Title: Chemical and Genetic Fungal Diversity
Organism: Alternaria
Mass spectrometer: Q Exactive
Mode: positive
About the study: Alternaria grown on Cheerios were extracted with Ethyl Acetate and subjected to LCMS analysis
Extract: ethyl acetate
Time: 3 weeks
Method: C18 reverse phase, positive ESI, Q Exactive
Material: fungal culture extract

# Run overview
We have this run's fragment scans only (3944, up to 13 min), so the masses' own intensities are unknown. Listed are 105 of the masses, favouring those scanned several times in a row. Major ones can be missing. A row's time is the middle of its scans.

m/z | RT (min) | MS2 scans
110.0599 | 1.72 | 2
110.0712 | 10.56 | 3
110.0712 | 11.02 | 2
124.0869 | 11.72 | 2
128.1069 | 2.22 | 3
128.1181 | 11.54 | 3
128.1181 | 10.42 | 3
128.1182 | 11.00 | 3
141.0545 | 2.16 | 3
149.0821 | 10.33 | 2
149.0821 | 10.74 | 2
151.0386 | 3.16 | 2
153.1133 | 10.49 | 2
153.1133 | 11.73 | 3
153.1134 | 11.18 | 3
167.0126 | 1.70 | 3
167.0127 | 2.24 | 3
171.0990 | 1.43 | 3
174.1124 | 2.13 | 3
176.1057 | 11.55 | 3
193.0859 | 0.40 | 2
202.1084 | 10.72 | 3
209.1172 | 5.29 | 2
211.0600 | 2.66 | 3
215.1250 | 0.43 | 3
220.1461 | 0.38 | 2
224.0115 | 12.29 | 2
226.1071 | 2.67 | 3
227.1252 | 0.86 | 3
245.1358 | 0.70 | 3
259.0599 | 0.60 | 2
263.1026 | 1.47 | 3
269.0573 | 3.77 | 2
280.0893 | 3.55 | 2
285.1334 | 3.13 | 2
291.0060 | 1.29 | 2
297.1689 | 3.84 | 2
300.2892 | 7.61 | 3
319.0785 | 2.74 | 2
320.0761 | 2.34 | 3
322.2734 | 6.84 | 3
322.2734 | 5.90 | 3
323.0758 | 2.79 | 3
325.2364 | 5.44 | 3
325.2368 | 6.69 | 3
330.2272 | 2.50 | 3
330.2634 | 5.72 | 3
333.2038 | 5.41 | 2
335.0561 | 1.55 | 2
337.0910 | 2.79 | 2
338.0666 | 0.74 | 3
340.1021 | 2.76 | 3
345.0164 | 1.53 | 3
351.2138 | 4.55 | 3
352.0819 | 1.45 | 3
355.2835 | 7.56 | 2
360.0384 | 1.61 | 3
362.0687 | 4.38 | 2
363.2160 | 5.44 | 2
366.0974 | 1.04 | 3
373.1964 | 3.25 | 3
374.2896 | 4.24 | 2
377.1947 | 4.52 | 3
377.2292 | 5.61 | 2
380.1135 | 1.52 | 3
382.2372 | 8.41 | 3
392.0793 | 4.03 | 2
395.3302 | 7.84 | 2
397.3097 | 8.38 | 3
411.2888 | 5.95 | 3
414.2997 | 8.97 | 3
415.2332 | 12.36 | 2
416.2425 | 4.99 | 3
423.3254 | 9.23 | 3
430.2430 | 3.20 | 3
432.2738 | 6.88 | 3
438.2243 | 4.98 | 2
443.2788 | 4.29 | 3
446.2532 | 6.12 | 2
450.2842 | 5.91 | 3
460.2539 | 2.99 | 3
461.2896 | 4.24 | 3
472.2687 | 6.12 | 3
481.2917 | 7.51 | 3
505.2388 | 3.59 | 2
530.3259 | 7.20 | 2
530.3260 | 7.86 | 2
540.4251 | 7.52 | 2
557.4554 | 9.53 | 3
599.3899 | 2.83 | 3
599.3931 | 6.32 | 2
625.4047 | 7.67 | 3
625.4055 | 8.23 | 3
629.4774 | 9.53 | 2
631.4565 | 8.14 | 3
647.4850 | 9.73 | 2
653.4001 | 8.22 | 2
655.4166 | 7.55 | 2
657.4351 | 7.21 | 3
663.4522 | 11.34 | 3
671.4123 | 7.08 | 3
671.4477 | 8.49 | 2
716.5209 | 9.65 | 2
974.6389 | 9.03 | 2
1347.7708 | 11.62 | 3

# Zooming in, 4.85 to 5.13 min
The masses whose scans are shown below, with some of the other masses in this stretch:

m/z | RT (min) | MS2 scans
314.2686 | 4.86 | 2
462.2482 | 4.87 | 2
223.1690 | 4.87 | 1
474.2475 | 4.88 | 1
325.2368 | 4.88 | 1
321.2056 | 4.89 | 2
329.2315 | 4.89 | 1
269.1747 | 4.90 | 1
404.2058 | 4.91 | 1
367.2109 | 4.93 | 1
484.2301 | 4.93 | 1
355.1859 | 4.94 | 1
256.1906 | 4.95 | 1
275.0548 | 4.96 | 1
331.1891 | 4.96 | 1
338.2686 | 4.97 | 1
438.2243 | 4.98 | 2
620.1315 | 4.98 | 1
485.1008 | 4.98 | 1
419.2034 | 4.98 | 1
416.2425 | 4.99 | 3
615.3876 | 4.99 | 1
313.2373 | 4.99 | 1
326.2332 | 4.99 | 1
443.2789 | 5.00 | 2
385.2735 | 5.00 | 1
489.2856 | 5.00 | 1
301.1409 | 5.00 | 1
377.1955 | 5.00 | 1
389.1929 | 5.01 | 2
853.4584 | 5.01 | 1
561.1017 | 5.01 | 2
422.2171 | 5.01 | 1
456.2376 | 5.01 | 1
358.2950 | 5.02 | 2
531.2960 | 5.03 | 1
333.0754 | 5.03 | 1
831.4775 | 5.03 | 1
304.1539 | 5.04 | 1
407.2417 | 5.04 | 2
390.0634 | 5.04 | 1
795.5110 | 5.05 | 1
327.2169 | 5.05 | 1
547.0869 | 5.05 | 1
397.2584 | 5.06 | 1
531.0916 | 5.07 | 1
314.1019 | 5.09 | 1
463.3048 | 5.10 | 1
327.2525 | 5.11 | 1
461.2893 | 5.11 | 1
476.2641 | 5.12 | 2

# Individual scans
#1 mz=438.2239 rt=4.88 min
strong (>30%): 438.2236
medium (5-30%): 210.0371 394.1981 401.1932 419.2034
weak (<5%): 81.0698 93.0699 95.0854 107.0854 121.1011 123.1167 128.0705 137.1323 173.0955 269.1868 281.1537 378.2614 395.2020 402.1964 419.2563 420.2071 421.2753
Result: Likely formula C24H33NO5 ([M+Na]+, ion C24H33NNaO5+).
Assigned peaks:
438.2236: C24H33NNaO5+ precursor
394.1981: C22H29NNaO4+
281.1537: C19H21O2+
269.1868: C17H26NaO+
210.0371: C7H9NNaO5+
173.0955: C12H13O+
137.1323: C10H17+
128.0705: C6H10NO2+
123.1167: C9H15+
107.0854: C8H11+
95.0854: C7H11+
93.0699: C7H9+
81.0698: C6H9+

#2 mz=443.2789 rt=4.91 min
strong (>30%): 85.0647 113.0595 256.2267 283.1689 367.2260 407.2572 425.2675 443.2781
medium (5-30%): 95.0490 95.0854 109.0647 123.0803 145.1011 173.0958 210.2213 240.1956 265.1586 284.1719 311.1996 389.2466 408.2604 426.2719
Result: Losses from the precursor: H2O to 425.2675, 2 H2O to 407.2572, 3 H2O to 389.2466. Small ions: 145.1011 C11H13+, 123.0803 C8H11O+, 113.0595 C6H9O2+, 109.0647 C7H9O+, 95.0854 C7H11+, 95.0490 C6H7O+, 85.0647 C5H9O+.

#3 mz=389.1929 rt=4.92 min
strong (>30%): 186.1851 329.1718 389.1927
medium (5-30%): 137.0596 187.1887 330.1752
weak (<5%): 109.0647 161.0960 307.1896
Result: Likely formula C20H30O6 ([M+Na]+, ion C20H30NaO6+).
Assigned peaks:
389.1927: C20H30NaO6+ precursor
329.1718: C18H26NaO4+
137.0596: C8H9O2+
109.0647: C7H9O+
Chance of each structure for C20H30O6 [M+Na]+:
0.18 CC=CC(CC1C(=O)C=CC1(O)CCCCCCCC(=O)O)OC(C)=O
0.10 CCC1=C(COC(C)=O)C(=O)C(C)(C=C(C)C(OC(C)=O)C(C)CC)O1
0.72 something else

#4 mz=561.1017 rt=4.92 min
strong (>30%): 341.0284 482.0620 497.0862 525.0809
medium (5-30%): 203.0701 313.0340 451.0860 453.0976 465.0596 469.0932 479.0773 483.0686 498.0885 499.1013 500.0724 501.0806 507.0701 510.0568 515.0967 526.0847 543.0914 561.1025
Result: Likely formula C29H20O12 ([M+H]+, ion C29H21O12+).
Assigned peaks:
561.1025: C29H21O12+ precursor
543.0914: C29H19O11+
525.0809: C29H17O10+
515.0967: C28H19O10+
507.0701: C29H15O9+
501.0806: C27H17O10+
500.0724: C27H16O10+•
499.1013: C28H19O9+
497.0862: C28H17O9+
482.0620: C27H14O9+•
479.0773: C28H15O8+
453.0976: C27H17O7+
341.0284: C17H9O8+
313.0340: C16H9O7+
203.0701: C12H11O3+

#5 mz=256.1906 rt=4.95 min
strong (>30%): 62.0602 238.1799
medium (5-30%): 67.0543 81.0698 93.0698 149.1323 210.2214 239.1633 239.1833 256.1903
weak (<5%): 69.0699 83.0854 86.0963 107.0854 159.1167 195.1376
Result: Tentatively the lipid NAE 12:2;O (C14H25NO3, [M+H]+).
Assigned peaks:
256.1903: C14H26NO3+ precursor
239.1633: C14H23O3+
238.1799: C14H24NO2+
159.1167: C12H15+
149.1323: C11H17+
93.0698: C7H9+
86.0963: C5H12N+
81.0698: C6H9+
67.0543: C5H7+
62.0602: C2H8NO+

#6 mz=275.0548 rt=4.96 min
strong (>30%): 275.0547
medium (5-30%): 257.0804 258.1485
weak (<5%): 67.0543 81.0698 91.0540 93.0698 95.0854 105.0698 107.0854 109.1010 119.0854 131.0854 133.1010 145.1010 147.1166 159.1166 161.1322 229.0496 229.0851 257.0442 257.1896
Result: Ion formula probably C14H11O6+.

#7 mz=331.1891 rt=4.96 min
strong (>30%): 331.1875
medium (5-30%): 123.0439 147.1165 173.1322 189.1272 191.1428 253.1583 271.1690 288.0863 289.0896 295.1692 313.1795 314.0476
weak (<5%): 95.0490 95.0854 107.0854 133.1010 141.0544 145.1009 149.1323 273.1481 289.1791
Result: Losses from the precursor: H2O to 313.1795, 2 H2O to 295.1692, C2H2O to 289.1791, C2H4O2 to 271.1690. Small ions: 173.1322 C13H17+, 149.1323 C11H17+, 147.1165 C11H15+, 145.1009 C11H13+, 141.0544 C7H9O3+, 133.1010 C10H13+, 123.0439 C7H7O2+, 107.0854 C8H11+, 95.0854 C7H11+, 95.0490 C6H7O+.

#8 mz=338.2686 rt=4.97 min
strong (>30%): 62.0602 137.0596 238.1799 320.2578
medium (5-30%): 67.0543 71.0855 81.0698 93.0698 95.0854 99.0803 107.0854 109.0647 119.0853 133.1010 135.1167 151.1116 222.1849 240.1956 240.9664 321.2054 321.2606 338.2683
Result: Tentatively the lipid NAE 18:3;O (C20H35NO3, [M+H]+).
Assigned peaks:
338.2683: C20H36NO3+ precursor
320.2578: C20H34NO2+
240.1956: C14H26NO2+
238.1799: C14H24NO2+
222.1849: C14H24NO+
151.1116: C10H15O+
137.0596: C8H9O2+
135.1167: C10H15+
133.1010: C10H13+
119.0853: C9H11+
109.0647: C7H9O+
107.0854: C8H11+
99.0803: C6H11O+
95.0854: C7H11+
93.0698: C7H9+
81.0698: C6H9+
71.0855: C5H11+
67.0543: C5H7+
62.0602: C2H8NO+

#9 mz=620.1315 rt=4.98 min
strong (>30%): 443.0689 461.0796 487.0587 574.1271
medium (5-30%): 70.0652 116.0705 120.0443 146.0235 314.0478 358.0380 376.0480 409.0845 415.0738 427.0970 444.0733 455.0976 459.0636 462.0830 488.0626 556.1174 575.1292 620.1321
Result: Losses from the precursor: CH2O2 to 574.1271. Small ions: 116.0705 C5H10NO2+, 70.0652 C4H8N+. Often a marker: 70.0652 (proline immonium); isomers are possible.

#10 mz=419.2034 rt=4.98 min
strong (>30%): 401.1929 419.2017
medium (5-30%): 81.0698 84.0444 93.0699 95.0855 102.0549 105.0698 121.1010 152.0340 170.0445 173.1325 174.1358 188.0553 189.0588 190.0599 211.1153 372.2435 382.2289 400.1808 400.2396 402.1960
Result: Ion formula probably C21H32NaO7+.

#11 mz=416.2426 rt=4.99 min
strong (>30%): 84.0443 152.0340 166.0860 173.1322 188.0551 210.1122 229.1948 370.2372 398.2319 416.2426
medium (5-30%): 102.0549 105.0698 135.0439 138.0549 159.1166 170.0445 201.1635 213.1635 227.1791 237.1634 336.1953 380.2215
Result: Elutes with scan 1, and the two masses fit one molecule, C24H33NO5, as [M+Na]+ there and [M+H]+ here. So this ion is probably C24H34NO5+.
Assigned peaks:
416.2426: C24H34NO5+ precursor
398.2319: C24H32NO4+
380.2215: C24H30NO3+
370.2372: C23H32NO3+
336.1953: C22H26NO2+
237.1634: C18H21+
229.1948: C17H25+
227.1791: C17H23+
213.1635: C16H21+
210.1122: C11H16NO3+
201.1635: C15H21+
188.0551: C7H10NO5+
173.1322: C13H17+
170.0445: C7H8NO4+
166.0860: C9H12NO2+
159.1166: C12H15+
152.0340: C7H6NO3+
138.0549: C7H8NO2+
135.0439: C8H7O2+
105.0698: C8H9+
102.0549: C4H8NO2+
84.0443: C4H6NO+

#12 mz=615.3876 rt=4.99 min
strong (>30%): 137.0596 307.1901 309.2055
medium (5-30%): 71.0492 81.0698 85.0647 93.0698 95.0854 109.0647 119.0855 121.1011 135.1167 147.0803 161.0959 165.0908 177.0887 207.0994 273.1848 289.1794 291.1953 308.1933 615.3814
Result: Ion formula C36H55O8+; adduct and structure open.
Assigned peaks:
615.3814: C36H55O8+ precursor
309.2055: C18H29O4+
307.1901: C18H27O4+
291.1953: C18H27O3+
289.1794: C18H25O3+
273.1848: C18H25O2+
165.0908: C10H13O2+
161.0959: C11H13O+
147.0803: C10H11O+
137.0596: C8H9O2+
135.1167: C10H15+
119.0855: C9H11+
109.0647: C7H9O+
95.0854: C7H11+
93.0698: C7H9+
85.0647: C5H9O+
81.0698: C6H9+
71.0492: C4H7O+

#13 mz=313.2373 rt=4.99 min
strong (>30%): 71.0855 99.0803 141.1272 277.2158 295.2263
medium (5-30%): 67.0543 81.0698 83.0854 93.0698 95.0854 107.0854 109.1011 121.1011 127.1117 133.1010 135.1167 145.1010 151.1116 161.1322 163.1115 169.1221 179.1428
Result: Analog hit: FA 18:2;O | [M+H]+ | delta +15.9949 | +O. Formula C18H32O4, [M+H]+. Suggests an extra oxygen (hydroxylated or oxidized form). The link is tentative.
Assigned peaks:
295.2263: C18H31O3+
277.2158: C18H29O2+
179.1428: C12H19O+
169.1221: C10H17O2+
163.1115: C11H15O+
161.1322: C12H17+
151.1116: C10H15O+
145.1010: C11H13+
135.1167: C10H15+
133.1010: C10H13+
127.1117: C8H15O+
109.1011: C8H13+
107.0854: C8H11+
99.0803: C6H11O+
95.0854: C7H11+
93.0698: C7H9+
83.0854: C6H11+
81.0698: C6H9+
71.0855: C5H11+
67.0543: C5H7+

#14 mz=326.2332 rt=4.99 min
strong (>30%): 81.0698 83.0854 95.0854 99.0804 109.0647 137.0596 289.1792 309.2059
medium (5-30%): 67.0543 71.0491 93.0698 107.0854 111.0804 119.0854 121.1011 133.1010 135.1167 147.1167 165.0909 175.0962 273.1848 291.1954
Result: Likely formula C18H28O4 ([M+NH4]+, ion C18H32NO4+).
Assigned peaks:
309.2059: C18H29O4+
291.1954: C18H27O3+
273.1848: C18H25O2+
175.0962: C8H15O4+
165.0909: C10H13O2+
147.1167: C11H15+
137.0596: C8H9O2+
135.1167: C10H15+
133.1010: C10H13+
119.0854: C9H11+
111.0804: C7H11O+
109.0647: C7H9O+
107.0854: C8H11+
99.0804: C6H11O+
95.0854: C7H11+
93.0698: C7H9+
83.0854: C6H11+
81.0698: C6H9+
71.0491: C4H7O+
67.0543: C5H7+

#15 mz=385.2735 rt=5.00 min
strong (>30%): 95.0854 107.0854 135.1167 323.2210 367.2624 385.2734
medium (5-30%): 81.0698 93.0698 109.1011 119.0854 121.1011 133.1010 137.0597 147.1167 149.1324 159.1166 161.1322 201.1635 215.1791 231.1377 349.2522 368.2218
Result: Ion formula C25H37O3+; adduct and structure open.
Assigned peaks:
385.2734: C25H37O3+ precursor
367.2624: C25H35O2+
349.2522: C25H33O+
231.1377: C15H19O2+
215.1791: C16H23+
201.1635: C15H21+
161.1322: C12H17+
159.1166: C12H15+
149.1324: C11H17+
147.1167: C11H15+
137.0597: C8H9O2+
135.1167: C10H15+
133.1010: C10H13+
119.0854: C9H11+
109.1011: C8H13+
107.0854: C8H11+
95.0854: C7H11+
93.0698: C7H9+
81.0698: C6H9+

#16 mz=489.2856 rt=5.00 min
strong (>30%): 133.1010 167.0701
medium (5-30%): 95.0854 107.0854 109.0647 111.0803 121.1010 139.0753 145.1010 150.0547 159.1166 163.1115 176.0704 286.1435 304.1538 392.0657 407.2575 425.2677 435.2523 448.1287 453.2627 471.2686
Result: Ion formula C28H41O7+; adduct and structure open.
Assigned peaks:
453.2627: C28H37O5+
435.2523: C28H35O4+
425.2677: C27H37O4+
407.2575: C27H35O3+
167.0701: C9H11O3+
163.1115: C11H15O+
159.1166: C12H15+
145.1010: C11H13+
139.0753: C8H11O2+
133.1010: C10H13+
111.0803: C7H11O+
109.0647: C7H9O+
107.0854: C8H11+
95.0854: C7H11+

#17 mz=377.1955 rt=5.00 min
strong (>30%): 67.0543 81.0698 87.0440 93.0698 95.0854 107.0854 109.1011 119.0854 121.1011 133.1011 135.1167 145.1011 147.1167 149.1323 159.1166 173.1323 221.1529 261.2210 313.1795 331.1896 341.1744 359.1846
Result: Ion formula C21H29O6+; adduct and structure open.
Assigned peaks:
359.1846: C21H27O5+
341.1744: C21H25O4+
331.1896: C20H27O4+
313.1795: C20H25O3+
261.2210: C18H29O+
221.1529: C14H21O2+
173.1323: C13H17+
159.1166: C12H15+
149.1323: C11H17+
147.1167: C11H15+
145.1011: C11H13+
135.1167: C10H15+
133.1011: C10H13+
119.0854: C9H11+
109.1011: C8H13+
107.0854: C8H11+
95.0854: C7H11+
93.0698: C7H9+
87.0440: C4H7O2+
81.0698: C6H9+
67.0543: C5H7+

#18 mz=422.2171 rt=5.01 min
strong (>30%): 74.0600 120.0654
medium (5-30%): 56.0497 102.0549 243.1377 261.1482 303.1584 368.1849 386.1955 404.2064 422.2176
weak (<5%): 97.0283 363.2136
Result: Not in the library, but it fragments like 3-hydroxynonanoyl threonine (CCCCCCC(O)CC(=O)NC(C(=O)O)C(C)O) offset by +146.0368 = +C9H6O2. That gives C22H31NO7 ([M+H]+). The formula is firmer than the structure.
Assigned peaks:
422.2176: C22H32NO7+ precursor
404.2064: C22H30NO6+
386.1955: C22H28NO5+
243.1377: C16H19O2+
120.0654: C4H10NO3+
102.0549: C4H8NO2+
74.0600: C3H8NO+
56.0497: C3H6N+

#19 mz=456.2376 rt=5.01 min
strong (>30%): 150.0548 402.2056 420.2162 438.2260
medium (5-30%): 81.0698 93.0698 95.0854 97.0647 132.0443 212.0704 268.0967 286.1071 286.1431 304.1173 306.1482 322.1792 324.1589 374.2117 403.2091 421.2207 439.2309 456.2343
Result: Ion formula probably C26H34NO6+.
Assigned peaks:
456.2343: C26H34NO6+ precursor
438.2260: C26H32NO5+
420.2162: C26H30NO4+
402.2056: C26H28NO3+
374.2117: C25H28NO2+
324.1589: C20H22NO3+
322.1792: C21H24NO2+
306.1482: C20H20NO2+
304.1173: C16H18NO5+
286.1431: C17H20NO3+
286.1071: C16H16NO4+
268.0967: C16H14NO3+
212.0704: C13H10NO2+
150.0548: C8H8NO2+
132.0443: C8H6NO+
97.0647: C6H9O+
95.0854: C7H11+
93.0698: C7H9+
81.0698: C6H9+

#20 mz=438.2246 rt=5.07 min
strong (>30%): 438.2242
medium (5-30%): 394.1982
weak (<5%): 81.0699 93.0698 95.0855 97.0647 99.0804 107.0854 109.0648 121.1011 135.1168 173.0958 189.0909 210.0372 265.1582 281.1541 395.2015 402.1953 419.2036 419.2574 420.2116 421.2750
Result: Likely formula C24H33NO5 ([M+Na]+, ion C24H33NNaO5+).
Assigned peaks:
438.2242: C24H33NNaO5+ precursor
394.1982: C22H29NNaO4+
281.1541: C19H21O2+
265.1582: C19H21O+
210.0372: C7H9NNaO5+
189.0909: C12H13O2+
173.0958: C12H13O+
135.1168: C10H15+
109.0648: C7H9O+
107.0854: C8H11+
99.0804: C6H11O+
97.0647: C6H9O+
95.0855: C7H11+
93.0698: C7H9+
81.0699: C6H9+

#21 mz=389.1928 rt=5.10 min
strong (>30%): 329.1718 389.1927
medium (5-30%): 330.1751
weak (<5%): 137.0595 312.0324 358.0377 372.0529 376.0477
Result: Likely formula C20H30O6 ([M+Na]+, ion C20H30NaO6+).
Assigned peaks:
389.1927: C20H30NaO6+ precursor
329.1718: C18H26NaO4+
137.0595: C8H9O2+

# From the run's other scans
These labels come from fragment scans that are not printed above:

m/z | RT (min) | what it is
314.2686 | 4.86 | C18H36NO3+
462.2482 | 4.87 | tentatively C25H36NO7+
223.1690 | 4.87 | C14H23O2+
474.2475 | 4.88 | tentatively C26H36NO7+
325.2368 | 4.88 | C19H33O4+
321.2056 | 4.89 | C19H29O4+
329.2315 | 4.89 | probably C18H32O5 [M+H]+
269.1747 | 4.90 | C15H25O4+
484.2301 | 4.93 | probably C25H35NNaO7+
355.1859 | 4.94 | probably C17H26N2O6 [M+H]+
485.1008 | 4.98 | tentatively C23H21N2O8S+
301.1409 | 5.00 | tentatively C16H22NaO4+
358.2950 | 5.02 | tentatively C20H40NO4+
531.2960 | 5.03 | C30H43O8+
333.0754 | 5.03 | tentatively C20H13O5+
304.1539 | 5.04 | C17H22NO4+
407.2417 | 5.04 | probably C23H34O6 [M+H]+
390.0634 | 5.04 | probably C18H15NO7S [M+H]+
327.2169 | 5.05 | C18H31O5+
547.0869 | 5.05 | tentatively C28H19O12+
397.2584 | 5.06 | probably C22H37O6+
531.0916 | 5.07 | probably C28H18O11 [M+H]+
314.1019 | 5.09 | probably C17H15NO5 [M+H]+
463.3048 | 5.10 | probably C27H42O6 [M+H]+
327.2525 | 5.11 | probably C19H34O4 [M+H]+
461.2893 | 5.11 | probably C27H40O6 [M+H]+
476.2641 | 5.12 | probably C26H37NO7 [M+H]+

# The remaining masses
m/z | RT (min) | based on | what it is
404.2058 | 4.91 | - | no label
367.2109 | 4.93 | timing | probably [M+H]+ of the molecule that gives 389.1929 (C20H30O6)
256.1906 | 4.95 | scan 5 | tentatively NAE 12:2;O, C14H25NO3 [M+H]+
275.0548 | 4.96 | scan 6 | tentatively C14H11O6+
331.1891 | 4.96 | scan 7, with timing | probably [M+Na]+ of the molecule that gives 326.2332 (C18H28O4)
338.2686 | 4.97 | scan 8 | tentatively NAE 18:3;O, C20H35NO3 [M+H]+
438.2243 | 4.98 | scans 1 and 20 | probably C24H33NO5 [M+Na]+
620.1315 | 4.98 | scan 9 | no label
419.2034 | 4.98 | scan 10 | tentatively C21H32NaO7+
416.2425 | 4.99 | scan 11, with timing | probably [M+H]+ of the molecule that gives 438.2243 (C24H33NO5)
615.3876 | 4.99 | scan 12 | C36H55O8+
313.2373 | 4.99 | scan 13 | probably C18H32O4 [M+H]+
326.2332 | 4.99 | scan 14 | probably C18H28O4 [M+NH4]+
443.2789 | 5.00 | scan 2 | no label
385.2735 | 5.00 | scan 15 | C25H37O3+
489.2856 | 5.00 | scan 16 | C28H41O7+
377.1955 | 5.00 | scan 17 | C21H29O6+
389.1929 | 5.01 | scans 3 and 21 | probably C20H30O6 [M+Na]+
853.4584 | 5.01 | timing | probably [2M+Na]+ of the molecule that gives 438.2243 (C24H33NO5)
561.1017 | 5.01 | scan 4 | probably C29H20O12 [M+H]+
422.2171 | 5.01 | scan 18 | probably C22H31NO7 [M+H]+
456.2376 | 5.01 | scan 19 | tentatively C26H34NO6+
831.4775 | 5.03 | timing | probably [2M+H]+ of the molecule that gives 438.2243 (C24H33NO5)
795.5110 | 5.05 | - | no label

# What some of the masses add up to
- At 4.98 min, 4 masses probably come from one molecule, C24H33NO5: 438.2243 [M+Na]+, 416.2425 [M+H]+, 831.4775 [2M+H]+ and 853.4584 [2M+Na]+.
- At 4.99 min, 2 masses probably come from one molecule, C18H28O4: 326.2332 [M+NH4]+ and 331.1891 [M+Na]+.
- At 5.01 min, 2 masses probably come from one molecule, C20H30O6: 389.1929 [M+Na]+ and 367.2109 [M+H]+.